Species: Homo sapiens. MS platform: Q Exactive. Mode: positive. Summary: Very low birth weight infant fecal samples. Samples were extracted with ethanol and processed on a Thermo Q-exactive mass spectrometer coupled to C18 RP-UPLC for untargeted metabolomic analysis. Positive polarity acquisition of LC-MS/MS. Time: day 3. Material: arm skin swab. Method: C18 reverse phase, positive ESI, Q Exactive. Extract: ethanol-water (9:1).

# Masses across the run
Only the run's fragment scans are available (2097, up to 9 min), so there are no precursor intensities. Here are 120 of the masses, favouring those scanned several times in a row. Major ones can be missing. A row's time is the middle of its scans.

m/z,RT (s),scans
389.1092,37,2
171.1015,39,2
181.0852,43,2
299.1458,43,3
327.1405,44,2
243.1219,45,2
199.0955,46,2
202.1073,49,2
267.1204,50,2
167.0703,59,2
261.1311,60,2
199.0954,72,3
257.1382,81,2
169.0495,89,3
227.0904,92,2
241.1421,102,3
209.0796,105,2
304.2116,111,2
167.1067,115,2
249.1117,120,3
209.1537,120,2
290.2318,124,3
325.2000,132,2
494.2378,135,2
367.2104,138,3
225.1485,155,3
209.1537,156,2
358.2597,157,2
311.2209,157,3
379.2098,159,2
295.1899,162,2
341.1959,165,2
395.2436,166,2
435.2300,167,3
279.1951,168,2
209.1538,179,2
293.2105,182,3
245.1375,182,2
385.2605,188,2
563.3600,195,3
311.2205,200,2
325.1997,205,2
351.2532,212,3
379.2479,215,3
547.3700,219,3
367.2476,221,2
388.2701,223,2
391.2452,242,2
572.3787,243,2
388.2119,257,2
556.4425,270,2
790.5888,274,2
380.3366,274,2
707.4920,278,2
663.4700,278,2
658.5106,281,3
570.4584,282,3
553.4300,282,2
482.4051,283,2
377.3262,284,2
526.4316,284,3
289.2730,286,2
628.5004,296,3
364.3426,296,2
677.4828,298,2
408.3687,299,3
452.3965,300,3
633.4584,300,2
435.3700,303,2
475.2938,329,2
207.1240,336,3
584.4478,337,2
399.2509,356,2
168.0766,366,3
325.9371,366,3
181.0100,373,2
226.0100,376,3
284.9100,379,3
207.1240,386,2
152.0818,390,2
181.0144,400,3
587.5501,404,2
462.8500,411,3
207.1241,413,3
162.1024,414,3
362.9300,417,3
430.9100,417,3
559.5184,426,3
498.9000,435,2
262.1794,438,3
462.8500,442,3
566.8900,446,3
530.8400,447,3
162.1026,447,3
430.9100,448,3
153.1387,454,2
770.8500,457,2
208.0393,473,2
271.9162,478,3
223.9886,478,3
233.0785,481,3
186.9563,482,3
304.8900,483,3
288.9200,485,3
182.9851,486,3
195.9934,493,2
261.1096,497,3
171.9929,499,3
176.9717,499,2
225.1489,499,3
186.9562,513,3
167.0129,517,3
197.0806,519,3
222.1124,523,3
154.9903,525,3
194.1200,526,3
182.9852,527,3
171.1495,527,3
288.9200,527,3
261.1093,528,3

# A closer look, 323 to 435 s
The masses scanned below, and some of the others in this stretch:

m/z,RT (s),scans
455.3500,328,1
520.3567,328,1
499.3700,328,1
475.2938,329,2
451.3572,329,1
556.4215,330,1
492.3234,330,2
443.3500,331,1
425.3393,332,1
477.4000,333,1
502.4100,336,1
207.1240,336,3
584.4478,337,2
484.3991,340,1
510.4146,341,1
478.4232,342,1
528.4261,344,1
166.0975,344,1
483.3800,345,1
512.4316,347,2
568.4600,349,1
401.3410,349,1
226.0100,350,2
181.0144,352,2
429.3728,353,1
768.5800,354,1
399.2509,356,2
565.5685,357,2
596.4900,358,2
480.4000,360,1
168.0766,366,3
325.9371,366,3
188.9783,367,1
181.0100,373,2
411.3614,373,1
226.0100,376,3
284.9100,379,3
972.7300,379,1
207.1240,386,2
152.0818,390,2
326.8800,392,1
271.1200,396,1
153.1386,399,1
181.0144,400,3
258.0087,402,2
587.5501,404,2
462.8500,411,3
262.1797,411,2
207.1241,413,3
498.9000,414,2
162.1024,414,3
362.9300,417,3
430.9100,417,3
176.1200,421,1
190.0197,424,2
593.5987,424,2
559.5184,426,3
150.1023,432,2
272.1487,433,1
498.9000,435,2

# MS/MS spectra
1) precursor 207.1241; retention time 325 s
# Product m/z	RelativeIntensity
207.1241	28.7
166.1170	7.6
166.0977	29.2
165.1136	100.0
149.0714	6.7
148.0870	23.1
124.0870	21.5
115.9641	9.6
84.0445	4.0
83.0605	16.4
Likely formula C10H14N4O ([M+H]+, ion C10H15N4O+). Confidence 0.79.
Assigned peaks:
  83.0605: C4H7N2+ loss of C6H8N2O
  84.0445: C4H6NO+ loss of C6H9N3
  124.0870: C6H10N3+ loss of C4H5NO
  148.0870: C8H10N3+ loss of C2H5NO
  149.0714: C8H9N2O+ loss of C2H6N2
  165.1136: C8H13N4+ loss of C2H2O
  166.0977: C8H12N3O+ loss of C2H3N
  207.1241: C10H15N4O+ (precursor)

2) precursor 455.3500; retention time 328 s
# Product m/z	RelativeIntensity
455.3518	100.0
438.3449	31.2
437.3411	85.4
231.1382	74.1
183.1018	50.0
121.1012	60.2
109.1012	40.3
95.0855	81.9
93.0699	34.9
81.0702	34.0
Likely formula C30H46O3 ([M+H]+, ion C30H47O3+). Confidence 0.96.
Assigned peaks:
  81.0702: C6H9+
  93.0699: C7H9+
  95.0855: C7H11+
  109.1012: C8H13+
  183.1018: C10H15O3+
  231.1382: C15H19O2+
  437.3411: C30H45O2+ loss of H2O
  455.3518: C30H47O3+ (precursor)

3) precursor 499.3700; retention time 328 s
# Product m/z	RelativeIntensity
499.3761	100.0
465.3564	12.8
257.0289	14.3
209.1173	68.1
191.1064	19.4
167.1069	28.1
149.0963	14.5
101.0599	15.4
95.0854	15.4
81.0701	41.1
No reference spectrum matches. No confident formula. By mass alone: 95.0854 C7H11+, 81.0701 C6H9+.

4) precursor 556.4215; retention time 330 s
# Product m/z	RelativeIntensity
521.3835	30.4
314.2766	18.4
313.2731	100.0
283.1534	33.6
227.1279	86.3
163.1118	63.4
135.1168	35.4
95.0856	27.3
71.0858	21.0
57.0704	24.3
Likely formula C31H54O7 ([M+NH4]+, ion C31H58NO7+). Confidence 0.99. Likely class: Glycerolipids.
Assigned peaks:
  57.0704: C4H9+
  71.0858: C5H11+
  95.0856: C7H11+
  135.1168: C10H15+
  163.1118: C11H15O+
  227.1279: C12H19O4+
  283.1534: C15H23O5+
  313.2731: C19H37O3+
  521.3835: C31H53O6+ loss of H2O + NH3

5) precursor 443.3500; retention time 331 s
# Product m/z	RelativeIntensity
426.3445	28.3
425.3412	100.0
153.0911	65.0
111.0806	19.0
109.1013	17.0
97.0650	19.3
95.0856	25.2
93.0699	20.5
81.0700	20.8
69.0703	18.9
Ion formula C29H47O3+; adduct and structure open. Confidence 1.00.
Assigned peaks:
  69.0703: C5H9+
  81.0700: C6H9+
  93.0699: C7H9+
  95.0856: C7H11+
  97.0650: C6H9O+
  109.1013: C8H13+
  111.0806: C7H11O+
  153.0911: C9H13O2+
  425.3412: C29H45O2+ loss of H2O

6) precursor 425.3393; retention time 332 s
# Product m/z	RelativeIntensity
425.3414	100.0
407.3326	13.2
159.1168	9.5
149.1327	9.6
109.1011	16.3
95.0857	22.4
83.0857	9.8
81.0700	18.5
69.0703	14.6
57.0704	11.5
Ion formula C29H45O2+; adduct and structure open. Confidence 1.00.
Assigned peaks:
  57.0704: C4H9+
  69.0703: C5H9+
  81.0700: C6H9+
  83.0857: C6H11+
  95.0857: C7H11+
  109.1011: C8H13+
  149.1327: C11H17+
  159.1168: C12H15+
  407.3326: C29H43O+ loss of H2O
  425.3414: C29H45O2+ (precursor)

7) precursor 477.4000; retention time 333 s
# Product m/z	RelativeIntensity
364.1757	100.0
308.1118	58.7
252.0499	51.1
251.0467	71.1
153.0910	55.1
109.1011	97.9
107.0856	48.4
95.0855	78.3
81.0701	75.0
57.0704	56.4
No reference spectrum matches. No confident formula. By mass alone: 109.1011 C8H13+, 107.0856 C8H11+, 95.0855 C7H11+, 81.0701 C6H9+, 57.0704 C4H9+.

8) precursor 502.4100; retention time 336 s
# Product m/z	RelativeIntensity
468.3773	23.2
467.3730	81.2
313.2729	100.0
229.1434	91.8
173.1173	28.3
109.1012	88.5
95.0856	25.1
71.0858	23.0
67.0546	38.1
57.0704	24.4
Tentative composition C28H56NO6+.
Assigned peaks:
  57.0704: C4H9+
  67.0546: C5H7+
  71.0858: C5H11+
  95.0856: C7H11+
  109.1012: C8H13+
  173.1173: C9H17O3+
  229.1434: C12H21O4+
  313.2729: C19H37O3+ loss of C9H19NO3
  467.3730: C28H51O5+ loss of H2O + NH3

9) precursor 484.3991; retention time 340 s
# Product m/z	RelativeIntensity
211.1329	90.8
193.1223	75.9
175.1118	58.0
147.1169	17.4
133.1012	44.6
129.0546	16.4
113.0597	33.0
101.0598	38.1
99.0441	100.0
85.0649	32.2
Likely formula C28H50O5 ([M+NH4]+, ion C28H54NO5+). Confidence 0.96.
Assigned peaks:
  85.0649: C5H9O+
  99.0441: C5H7O2+
  101.0598: C5H9O2+
  113.0597: C6H9O2+
  129.0546: C6H9O3+
  147.1169: C11H15+
  175.1118: C12H15O+
  193.1223: C12H17O2+
  211.1329: C12H19O3+

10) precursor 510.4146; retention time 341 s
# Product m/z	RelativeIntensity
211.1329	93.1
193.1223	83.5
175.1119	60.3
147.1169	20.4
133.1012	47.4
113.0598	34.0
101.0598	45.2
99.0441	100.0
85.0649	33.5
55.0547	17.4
Likely formula C30H52O5 ([M+NH4]+, ion C30H56NO5+). Confidence 0.92.
Assigned peaks:
  55.0547: C4H7+
  85.0649: C5H9O+
  99.0441: C5H7O2+
  101.0598: C5H9O2+
  113.0598: C6H9O2+
  147.1169: C11H15+
  175.1119: C12H15O+
  193.1223: C12H17O2+
  211.1329: C12H19O3+

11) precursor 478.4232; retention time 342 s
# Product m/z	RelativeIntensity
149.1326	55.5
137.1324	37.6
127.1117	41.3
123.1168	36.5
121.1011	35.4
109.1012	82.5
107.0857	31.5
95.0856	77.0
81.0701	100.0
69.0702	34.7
Likely formula C30H52O3 ([M+NH4]+, ion C30H56NO3+). Confidence 0.95.
Assigned peaks:
  69.0702: C5H9+
  81.0701: C6H9+
  95.0856: C7H11+
  107.0857: C8H11+
  109.1012: C8H13+
  123.1168: C9H15+
  127.1117: C8H15O+
  137.1324: C10H17+
  149.1326: C11H17+
Candidates for C30H52O3 [M+NH4]+, with the chance of each:
  Protopanaxadiol, CC(C)=CCCC(C)(O)C1CCC2(C)C1C(O)CC1C3(C)CCC(O)C(C)(C)C3CCC12C, p=0.16
  Cycloartane-3,24,25-triol, CC(CCC(O)C(C)(C)O)C1CCC2(C)C3CCC4C(C)(C)C(O)CCC45CC35CCC12C, p=0.06
  CC(=CCCC=C(C)CCC1C2(C)CCC(O2)C1(C)C)CCC=C(C)CCC(O)C(C)(C)O, p=0.04
  Panaxadiol, CC1(C)CCCC(C)(C2CCC3(C)C2C(O)CC2C4(C)CCC(O)C(C)(C)C4CCC23C)O1, p=0.04
  none of these, p=0.70

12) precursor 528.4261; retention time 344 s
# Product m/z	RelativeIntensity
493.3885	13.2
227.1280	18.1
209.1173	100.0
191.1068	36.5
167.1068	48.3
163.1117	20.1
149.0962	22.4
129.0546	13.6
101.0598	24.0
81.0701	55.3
Likely formula C30H54O6 ([M+NH4]+, ion C30H58NO6+). Confidence 0.96.
Assigned peaks:
  81.0701: C6H9+
  101.0598: C5H9O2+
  129.0546: C6H9O3+
  149.0962: C10H13O+
  163.1117: C11H15O+
  167.1068: C10H15O2+
  191.1068: C12H15O2+
  209.1173: C12H17O3+
  227.1280: C12H19O4+
  493.3885: C30H53O5+ loss of H2O + NH3

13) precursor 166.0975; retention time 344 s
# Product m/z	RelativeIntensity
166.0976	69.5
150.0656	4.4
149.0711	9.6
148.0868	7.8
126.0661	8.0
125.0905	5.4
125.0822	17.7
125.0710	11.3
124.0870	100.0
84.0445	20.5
Ion formula C8H12N3O+; adduct and structure open. Confidence 0.99.
Assigned peaks:
  84.0445: C4H6NO+ loss of C4H6N2
  124.0870: C6H10N3+ loss of C2H2O
  125.0710: C6H9N2O+ loss of C2H3N
  126.0661: C5H8N3O+ loss of C3H4
  148.0868: C8H10N3+ loss of H2O
  149.0711: C8H9N2O+ loss of NH3
  150.0656: C7H8N3O+ loss of CH4
  166.0976: C8H12N3O+ (precursor)

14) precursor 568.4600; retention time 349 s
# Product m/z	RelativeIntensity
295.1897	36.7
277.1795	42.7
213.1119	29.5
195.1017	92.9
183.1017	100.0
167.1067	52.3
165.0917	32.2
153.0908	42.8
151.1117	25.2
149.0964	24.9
Likely formula C33H58O6 ([M+NH4]+, ion C33H62NO6+). Confidence 0.97.
Assigned peaks:
  149.0964: C10H13O+
  151.1117: C10H15O+
  153.0908: C9H13O2+
  165.0917: C10H13O2+
  167.1067: C10H15O2+
  183.1017: C10H15O3+
  195.1017: C11H15O3+
  213.1119: C11H17O4+
  277.1795: C17H25O3+
  295.1897: C17H27O4+

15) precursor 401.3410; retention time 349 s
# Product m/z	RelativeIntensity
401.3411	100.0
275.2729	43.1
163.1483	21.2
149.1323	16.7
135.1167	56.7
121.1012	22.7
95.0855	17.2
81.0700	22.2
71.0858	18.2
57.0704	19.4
Ion formula C27H45O2+; adduct and structure open. Confidence 1.00.
Assigned peaks:
  57.0704: C4H9+
  71.0858: C5H11+
  81.0700: C6H9+
  95.0855: C7H11+
  135.1167: C10H15+
  149.1323: C11H17+
  163.1483: C12H19+
  275.2729: C20H35+ loss of C7H10O2
  401.3411: C27H45O2+ (precursor)

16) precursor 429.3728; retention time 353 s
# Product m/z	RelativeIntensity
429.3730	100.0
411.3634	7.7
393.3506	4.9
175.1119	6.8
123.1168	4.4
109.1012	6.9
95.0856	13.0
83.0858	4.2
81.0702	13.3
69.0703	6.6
Level 3: related to the [M+H-H2O]+ ion of cholestan-6-oxo-3,5-diol (LMST01010126), CC(C)CCCC(C)C1CCC2C3CC(=O)C4(O)CC(O)CCC4(C)C3CCC12C, with +C2H4 (+28.0313 Da). Ion formula C29H49O2+. The scaffold is a hypothesis.
Assigned peaks:
  69.0703: C5H9+
  81.0702: C6H9+
  83.0858: C6H11+
  95.0856: C7H11+
  109.1012: C8H13+
  123.1168: C9H15+
  175.1119: C12H15O+
  393.3506: C29H45+ loss of 2 H2O
  411.3634: C29H47O+ loss of H2O
  429.3730: C29H49O2+ (precursor)

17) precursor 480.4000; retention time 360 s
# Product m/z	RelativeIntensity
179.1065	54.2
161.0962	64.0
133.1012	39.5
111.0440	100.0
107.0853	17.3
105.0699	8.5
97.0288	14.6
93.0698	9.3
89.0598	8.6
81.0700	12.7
Likely formula C29H50O4 ([M+NH4]+, ion C29H54NO4+). Confidence 0.96.
Assigned peaks:
  81.0700: C6H9+
  93.0698: C7H9+
  97.0288: C5H5O2+
  105.0699: C8H9+
  107.0853: C8H11+
  111.0440: C6H7O2+
  161.0962: C11H13O+
  179.1065: C11H15O2+

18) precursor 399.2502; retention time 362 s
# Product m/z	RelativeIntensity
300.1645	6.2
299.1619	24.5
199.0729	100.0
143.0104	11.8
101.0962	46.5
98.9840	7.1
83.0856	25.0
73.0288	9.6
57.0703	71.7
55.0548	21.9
Best structure, with high confidence: Tri(butoxyethyl)phosphate, CCCCOCCOP(=O)(OCCOCCCC)OCCOCCCC (C18H39O7P, [M+H]+). Confidence 0.97. Likely class: Organic phosphoric acids and derivatives.
Assigned peaks:
  55.0548: C4H7+
  57.0703: C4H9+ from *CCCC
  73.0288: C3H5O2+
  83.0856: C6H11+
  98.9840: H4O4P+
  101.0962: C6H13O+ from *CCOCCCC
  143.0104: C2H8O5P+
  199.0729: C6H16O5P+
  299.1619: C12H28O6P+ from *OP(=O)(OCCOCCCC)OCCOCCCC
Candidates for C18H39O7P [M+H]+, with the chance of each:
  Tri(butoxyethyl)phosphate, CCCCOCCOP(=O)(OCCOCCCC)OCCOCCCC, p=0.97
  none of these, p=0.03

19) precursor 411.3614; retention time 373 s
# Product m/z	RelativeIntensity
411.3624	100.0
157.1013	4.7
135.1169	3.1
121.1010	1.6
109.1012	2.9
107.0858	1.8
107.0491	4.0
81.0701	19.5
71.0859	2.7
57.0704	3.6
Ion formula C29H47O+; adduct and structure open. Confidence 1.00. Likely class: Steroids and steroid derivatives.
Assigned peaks:
  57.0704: C4H9+
  71.0859: C5H11+
  81.0701: C6H9+
  107.0491: C7H7O+
  107.0858: C8H11+
  109.1012: C8H13+
  135.1169: C10H15+
  157.1013: C12H13+
  411.3624: C29H47O+ (precursor)

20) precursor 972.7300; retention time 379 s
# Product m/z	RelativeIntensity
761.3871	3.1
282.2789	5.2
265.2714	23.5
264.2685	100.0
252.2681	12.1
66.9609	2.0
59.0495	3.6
[M+H]+ of Hex2Cer 42:2;O2, C54H101NO13. Confidence 0.97.
Assigned peaks:
  252.2681: C17H34N+
  264.2685: C18H34N+
  282.2789: C18H36NO+

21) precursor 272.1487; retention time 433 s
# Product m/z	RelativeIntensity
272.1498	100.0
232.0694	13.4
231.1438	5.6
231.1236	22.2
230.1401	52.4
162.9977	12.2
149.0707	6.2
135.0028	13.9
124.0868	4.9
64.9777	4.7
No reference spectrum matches. Ranked ion formulas (unconfirmed): C13H22NO5+ 0.20.

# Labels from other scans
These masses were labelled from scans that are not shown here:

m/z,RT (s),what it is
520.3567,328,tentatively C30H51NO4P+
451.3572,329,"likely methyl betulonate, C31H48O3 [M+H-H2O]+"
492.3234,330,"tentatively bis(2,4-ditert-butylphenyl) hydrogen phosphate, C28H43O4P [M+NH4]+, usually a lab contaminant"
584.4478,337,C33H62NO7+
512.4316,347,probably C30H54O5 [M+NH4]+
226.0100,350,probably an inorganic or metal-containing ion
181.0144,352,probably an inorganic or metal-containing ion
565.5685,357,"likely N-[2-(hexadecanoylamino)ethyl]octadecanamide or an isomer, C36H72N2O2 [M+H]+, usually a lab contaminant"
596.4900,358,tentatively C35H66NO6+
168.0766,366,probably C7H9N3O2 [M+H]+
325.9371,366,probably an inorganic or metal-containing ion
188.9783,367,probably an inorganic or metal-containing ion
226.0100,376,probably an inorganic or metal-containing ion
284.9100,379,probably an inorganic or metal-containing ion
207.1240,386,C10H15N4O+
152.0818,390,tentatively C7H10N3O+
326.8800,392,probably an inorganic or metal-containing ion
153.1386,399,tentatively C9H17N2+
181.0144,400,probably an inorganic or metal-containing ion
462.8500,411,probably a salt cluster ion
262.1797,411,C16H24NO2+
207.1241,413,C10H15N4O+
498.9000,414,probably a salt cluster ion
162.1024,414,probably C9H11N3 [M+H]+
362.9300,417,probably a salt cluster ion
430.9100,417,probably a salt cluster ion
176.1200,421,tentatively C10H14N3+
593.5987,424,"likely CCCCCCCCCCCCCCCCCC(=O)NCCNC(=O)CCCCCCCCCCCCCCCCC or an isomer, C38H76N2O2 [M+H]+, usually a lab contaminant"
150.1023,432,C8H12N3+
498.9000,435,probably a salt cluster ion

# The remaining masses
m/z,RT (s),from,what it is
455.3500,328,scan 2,probably C30H46O3 [M+H]+
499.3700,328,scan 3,not assigned
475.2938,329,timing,"probably [M+H]+ of the molecule that gives 492.3234 (C28H43O4P), usually a lab contaminant"
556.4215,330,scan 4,probably C31H54O7 [M+NH4]+
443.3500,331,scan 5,C29H47O3+
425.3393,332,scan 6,C29H45O2+
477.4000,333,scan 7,not assigned
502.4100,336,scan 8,tentatively C28H56NO6+
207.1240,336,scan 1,probably C10H14N4O [M+H]+
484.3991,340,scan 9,probably C28H50O5 [M+NH4]+
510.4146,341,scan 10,probably C30H52O5 [M+NH4]+
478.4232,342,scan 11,probably C30H52O3 [M+NH4]+
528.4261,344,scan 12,probably C30H54O6 [M+NH4]+
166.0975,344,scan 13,C8H12N3O+
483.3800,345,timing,probably [M+Na]+ of the molecule that gives 478.4232 (C30H52O3)
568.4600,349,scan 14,probably C33H58O6 [M+NH4]+
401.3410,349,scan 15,C27H45O2+
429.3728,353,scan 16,C29H49O2+
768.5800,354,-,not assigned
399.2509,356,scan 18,"Tri(butoxyethyl)phosphate, C18H39O7P [M+H]+, usually a lab contaminant"
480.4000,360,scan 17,probably C29H50O4 [M+NH4]+
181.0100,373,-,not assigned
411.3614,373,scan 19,C29H47O+
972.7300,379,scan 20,"Hex2Cer 42:2;O2, C54H101NO13 [M+H]+"
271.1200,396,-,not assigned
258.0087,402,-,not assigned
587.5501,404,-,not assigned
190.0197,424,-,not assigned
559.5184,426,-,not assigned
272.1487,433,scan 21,not assigned

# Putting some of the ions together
- At 330 s, 2 masses probably come from one molecule, tentatively bis(2,4-ditert-butylphenyl) hydrogen phosphate (C28H43O4P), usually a lab contaminant: 492.3234 [M+NH4]+ and 475.2938 [M+H]+.
- At 342 s, 2 masses probably come from one molecule, C30H52O3: 478.4232 [M+NH4]+ and 483.3800 [M+Na]+.